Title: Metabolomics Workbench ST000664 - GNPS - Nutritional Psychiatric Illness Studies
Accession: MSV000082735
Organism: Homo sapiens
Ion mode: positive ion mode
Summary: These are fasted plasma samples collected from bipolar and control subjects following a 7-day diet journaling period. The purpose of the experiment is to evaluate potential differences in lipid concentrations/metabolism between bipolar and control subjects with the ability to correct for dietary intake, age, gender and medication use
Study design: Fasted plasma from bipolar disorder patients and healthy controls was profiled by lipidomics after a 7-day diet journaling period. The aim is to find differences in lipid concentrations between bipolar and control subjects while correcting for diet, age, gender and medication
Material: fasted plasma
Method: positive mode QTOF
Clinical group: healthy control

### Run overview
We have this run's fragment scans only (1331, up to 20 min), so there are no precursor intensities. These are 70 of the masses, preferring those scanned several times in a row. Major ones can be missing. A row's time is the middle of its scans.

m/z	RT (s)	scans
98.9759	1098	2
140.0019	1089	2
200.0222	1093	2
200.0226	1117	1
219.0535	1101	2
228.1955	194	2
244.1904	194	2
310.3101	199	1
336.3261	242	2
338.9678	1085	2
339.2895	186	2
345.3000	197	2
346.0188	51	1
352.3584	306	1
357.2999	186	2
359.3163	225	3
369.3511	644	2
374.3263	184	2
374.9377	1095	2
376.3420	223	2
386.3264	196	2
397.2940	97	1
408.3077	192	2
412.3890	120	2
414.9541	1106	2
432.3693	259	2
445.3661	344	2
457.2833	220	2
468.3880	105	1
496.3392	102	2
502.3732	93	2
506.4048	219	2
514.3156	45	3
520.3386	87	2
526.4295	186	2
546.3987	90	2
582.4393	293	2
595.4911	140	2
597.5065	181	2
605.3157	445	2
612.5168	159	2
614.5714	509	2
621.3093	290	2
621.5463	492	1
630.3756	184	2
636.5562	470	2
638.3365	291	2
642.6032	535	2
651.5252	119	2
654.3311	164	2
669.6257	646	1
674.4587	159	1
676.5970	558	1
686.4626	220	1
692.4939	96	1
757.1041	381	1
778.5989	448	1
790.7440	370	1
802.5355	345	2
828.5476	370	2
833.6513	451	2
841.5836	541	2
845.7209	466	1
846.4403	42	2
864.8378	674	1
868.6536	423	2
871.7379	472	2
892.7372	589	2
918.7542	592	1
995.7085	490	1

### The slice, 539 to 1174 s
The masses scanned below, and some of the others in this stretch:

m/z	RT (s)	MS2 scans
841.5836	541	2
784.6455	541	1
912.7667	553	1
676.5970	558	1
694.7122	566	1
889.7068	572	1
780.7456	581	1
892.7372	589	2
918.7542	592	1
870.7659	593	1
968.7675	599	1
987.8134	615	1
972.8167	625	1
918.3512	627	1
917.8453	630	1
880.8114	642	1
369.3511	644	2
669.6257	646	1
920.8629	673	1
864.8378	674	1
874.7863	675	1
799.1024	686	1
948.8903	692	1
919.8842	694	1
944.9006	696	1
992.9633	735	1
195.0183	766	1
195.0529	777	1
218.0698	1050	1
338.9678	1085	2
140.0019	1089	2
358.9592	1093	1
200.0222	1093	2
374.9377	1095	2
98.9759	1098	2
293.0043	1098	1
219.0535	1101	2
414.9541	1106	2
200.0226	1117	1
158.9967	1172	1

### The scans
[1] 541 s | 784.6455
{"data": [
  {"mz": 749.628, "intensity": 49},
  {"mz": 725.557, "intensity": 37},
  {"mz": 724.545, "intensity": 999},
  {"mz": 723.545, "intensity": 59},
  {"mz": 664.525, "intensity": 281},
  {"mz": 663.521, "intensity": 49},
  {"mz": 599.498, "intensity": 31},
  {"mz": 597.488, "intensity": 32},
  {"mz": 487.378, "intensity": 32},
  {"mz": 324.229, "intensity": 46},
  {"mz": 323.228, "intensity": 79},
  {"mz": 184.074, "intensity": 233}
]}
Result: Composition C49H86NO6+; not identified further. A better scan would help confirm this.

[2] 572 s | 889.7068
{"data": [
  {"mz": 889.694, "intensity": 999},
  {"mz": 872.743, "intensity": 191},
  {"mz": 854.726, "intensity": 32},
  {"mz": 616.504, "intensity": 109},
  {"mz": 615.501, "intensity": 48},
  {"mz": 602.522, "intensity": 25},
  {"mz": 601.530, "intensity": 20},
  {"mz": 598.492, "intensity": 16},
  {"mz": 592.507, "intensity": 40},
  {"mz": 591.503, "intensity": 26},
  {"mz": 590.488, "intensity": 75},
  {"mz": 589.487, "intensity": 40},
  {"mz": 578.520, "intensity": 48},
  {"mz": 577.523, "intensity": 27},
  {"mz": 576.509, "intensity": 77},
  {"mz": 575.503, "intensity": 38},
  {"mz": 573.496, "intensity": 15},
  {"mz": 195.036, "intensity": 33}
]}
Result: Composition C57H94NO6+; not identified further. Likely class: Glycerolipids. The selected precursor is its M+1 isotope peak.

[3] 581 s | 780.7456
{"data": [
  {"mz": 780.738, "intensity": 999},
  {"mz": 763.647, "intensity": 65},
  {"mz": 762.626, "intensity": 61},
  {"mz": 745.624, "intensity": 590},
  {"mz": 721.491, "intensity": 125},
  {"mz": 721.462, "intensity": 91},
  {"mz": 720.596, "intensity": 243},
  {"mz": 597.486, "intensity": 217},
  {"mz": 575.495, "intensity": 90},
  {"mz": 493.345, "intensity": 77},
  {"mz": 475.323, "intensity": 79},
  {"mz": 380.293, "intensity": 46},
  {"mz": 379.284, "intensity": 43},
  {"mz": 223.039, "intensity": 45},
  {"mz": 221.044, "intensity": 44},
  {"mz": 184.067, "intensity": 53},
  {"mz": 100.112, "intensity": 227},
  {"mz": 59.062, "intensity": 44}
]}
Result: Tentative composition C49H98NO5+. A better scan would help confirm this.

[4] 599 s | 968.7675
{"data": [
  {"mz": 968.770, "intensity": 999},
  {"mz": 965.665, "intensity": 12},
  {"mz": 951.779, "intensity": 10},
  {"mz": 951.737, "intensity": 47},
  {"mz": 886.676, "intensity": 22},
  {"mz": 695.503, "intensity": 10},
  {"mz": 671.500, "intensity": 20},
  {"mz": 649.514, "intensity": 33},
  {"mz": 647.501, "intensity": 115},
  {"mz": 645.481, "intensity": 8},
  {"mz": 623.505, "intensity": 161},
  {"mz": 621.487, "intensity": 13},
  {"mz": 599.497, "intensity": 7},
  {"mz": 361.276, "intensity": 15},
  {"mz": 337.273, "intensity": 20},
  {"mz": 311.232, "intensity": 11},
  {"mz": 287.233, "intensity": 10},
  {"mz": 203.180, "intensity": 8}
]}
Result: Composition C63H102NO6+; not identified further. Likely class: Glycerolipids.
Peak assignments: 968.770: C63H102NO6+ (precursor); 695.503: C47H67O4+; 647.501: C43H67O4+; 623.505: C41H67O4+; 621.487: C41H65O4+; 361.276: C23H37O3+; 337.273: C21H37O3+; 203.180: C15H23+

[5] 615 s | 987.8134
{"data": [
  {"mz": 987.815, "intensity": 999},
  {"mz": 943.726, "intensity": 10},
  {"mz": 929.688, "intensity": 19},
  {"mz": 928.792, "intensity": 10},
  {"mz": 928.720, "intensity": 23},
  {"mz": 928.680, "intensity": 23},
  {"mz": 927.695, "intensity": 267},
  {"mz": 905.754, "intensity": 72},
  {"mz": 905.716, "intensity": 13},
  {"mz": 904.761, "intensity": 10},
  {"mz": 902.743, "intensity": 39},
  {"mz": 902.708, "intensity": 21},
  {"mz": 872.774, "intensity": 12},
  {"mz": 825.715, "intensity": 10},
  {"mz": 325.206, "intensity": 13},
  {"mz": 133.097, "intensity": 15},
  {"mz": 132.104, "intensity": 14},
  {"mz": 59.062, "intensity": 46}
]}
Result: Tentative composition C63H107N2O6+. Another ion of the same compound would help confirm this.

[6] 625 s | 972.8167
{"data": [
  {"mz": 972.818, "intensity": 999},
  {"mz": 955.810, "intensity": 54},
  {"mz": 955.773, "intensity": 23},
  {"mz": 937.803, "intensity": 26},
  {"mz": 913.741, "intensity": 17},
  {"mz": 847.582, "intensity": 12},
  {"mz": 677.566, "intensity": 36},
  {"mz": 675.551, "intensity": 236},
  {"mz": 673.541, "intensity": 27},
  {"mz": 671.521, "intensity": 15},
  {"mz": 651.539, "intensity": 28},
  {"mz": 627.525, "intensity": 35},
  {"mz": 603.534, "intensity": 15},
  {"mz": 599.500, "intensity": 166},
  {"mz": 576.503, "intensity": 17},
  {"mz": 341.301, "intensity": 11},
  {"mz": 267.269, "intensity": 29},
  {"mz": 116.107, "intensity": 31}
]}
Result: Tentative composition C58H111NNaO8+. Another ion of the same compound would help confirm this.
Peak assignments: 972.818: C58H111NNaO8+ (precursor); 675.551: C40H76NaO6+; 673.541: C40H74NaO6+; 671.521: C40H72NaO6+; 627.525: C38H70NNaO4+•; 599.500: C37H68NaO4+; 576.503: C36H66NO4+; 267.269: C18H35O+; 116.107: C6H14NO+

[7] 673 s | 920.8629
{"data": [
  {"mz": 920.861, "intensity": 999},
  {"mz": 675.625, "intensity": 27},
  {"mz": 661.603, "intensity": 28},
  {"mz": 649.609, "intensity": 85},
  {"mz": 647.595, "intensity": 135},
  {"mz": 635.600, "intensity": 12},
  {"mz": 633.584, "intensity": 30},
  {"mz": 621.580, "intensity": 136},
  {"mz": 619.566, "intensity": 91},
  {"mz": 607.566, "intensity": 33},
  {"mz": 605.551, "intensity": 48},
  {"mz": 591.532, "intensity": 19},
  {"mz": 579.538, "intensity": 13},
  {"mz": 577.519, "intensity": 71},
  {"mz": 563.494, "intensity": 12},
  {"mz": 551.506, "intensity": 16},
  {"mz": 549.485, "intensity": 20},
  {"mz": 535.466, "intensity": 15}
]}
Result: Composition C58H114NO6+; not identified further. Likely class: Glycerolipids.
Peak assignments: 920.861: C58H114NO6+ (precursor); 661.603: C42H79NO4+•; 647.595: C42H79O4+; 635.600: C41H79O4+; 633.584: C41H77O4+; 621.580: C40H77O4+; 619.566: C40H75O4+; 607.566: C39H75O4+; 605.551: C39H73O4+; 579.538: C37H71O4+; 577.519: C37H69O4+; 551.506: C35H67O4+

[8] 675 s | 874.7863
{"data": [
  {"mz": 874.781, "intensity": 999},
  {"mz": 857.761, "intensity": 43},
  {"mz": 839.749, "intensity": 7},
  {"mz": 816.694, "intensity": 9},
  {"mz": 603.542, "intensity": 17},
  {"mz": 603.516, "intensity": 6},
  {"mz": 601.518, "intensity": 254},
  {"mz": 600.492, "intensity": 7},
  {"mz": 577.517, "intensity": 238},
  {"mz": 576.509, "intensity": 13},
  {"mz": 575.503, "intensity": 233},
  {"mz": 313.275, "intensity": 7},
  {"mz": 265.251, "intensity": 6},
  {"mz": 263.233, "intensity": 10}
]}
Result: Lipid: TG 52:3 (C55H100O6, [M+NH4]+).
Peak assignments: 874.781: C55H104NO6+ (precursor); 857.761: C55H101O6+ (loss of NH3); 601.518: C39H69O4+; 577.517: C37H69O4+; 575.503: C37H67O4+

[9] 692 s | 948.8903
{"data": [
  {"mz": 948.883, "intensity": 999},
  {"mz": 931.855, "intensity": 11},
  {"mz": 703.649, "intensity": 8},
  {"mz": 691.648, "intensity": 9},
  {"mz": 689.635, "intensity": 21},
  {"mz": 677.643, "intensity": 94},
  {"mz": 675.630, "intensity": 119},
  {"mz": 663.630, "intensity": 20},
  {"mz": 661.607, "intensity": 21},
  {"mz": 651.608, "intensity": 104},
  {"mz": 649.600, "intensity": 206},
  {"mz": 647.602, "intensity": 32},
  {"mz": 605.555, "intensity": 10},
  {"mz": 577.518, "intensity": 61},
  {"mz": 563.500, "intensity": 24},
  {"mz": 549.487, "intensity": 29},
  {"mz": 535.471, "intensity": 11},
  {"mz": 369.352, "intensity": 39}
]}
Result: Formula only (level 4): ion C60H118NO6+; adduct uncertain.
Peak assignments: 689.635: C44H83NO4+•; 677.643: C44H85O4+; 675.630: C44H83O4+; 663.630: C43H83O4+; 647.602: C42H79O4+; 605.555: C39H73O4+; 577.518: C37H69O4+; 549.487: C35H65O4+; 535.471: C34H63O4+; 369.352: C27H45+

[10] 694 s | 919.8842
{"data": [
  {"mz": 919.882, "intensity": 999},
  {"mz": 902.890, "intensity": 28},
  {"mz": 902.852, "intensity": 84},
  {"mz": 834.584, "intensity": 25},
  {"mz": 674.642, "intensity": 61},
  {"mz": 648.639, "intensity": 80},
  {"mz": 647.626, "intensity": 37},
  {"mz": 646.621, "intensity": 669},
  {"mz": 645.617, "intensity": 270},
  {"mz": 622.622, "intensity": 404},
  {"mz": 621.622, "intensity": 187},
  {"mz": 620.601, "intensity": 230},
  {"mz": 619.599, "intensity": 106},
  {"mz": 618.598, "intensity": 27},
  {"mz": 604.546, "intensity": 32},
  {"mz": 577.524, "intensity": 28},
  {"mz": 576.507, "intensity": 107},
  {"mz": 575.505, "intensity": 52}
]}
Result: Composition C59H116NO5+; not identified further. The selected precursor is its M+1 isotope peak.

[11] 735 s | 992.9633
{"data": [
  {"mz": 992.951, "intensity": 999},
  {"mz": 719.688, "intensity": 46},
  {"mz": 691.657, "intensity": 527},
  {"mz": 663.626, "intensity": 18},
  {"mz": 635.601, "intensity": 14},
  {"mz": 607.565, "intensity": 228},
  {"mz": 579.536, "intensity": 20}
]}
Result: Ion C63H126NO6+, likely [M+NH4]+ of C63H122O6; structure open. Likely class: Glycerolipids.
Peak assignments: 992.951: C63H126NO6+ (precursor); 691.657: C45H87O4+; 607.565: C39H75O4+

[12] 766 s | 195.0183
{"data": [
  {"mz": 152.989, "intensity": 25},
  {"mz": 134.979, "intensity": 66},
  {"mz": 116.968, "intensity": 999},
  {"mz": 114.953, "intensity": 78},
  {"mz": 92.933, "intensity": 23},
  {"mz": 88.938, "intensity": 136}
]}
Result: Reads as inorganic or metal-containing ion.

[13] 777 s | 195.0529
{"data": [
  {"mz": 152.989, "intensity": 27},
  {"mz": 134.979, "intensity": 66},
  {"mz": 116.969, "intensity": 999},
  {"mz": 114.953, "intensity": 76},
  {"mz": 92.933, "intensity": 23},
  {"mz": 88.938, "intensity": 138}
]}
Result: Reads as inorganic or metal-containing ion.

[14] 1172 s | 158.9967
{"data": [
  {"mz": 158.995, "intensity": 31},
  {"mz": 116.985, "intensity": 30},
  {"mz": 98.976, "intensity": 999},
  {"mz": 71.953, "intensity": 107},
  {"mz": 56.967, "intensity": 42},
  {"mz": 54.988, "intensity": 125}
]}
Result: Reads as inorganic or metal-containing ion.

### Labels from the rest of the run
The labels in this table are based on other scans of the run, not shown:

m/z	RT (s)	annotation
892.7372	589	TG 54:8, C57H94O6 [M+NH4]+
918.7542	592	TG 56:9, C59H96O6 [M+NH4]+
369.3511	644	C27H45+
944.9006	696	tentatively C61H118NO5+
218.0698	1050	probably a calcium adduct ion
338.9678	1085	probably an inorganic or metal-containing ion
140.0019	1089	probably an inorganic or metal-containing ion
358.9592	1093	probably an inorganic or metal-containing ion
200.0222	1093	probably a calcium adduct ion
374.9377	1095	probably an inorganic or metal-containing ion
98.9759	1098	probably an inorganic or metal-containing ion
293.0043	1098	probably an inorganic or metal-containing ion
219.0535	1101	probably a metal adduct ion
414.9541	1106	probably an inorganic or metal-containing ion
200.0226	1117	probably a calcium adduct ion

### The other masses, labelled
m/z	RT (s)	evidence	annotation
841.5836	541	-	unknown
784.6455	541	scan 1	probably C49H86NO6+
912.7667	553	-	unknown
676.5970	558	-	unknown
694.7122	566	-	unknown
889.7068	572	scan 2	perhaps an isotope peak of C57H94NO6+
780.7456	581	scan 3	tentatively C49H98NO5+
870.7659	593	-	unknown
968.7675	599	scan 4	C63H102NO6+
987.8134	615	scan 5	tentatively C63H107N2O6+
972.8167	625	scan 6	tentatively C58H111NNaO8+
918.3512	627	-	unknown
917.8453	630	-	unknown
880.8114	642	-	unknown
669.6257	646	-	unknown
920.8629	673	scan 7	C58H114NO6+
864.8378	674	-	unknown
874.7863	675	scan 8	TG 52:3, C55H100O6 [M+NH4]+
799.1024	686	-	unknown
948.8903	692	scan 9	C60H118NO6+
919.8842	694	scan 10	perhaps an isotope peak of C59H116NO5+
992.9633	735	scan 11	probably C63H122O6 [M+NH4]+
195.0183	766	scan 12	probably an inorganic or metal-containing ion
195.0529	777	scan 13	probably an inorganic or metal-containing ion
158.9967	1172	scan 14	probably an inorganic or metal-containing ion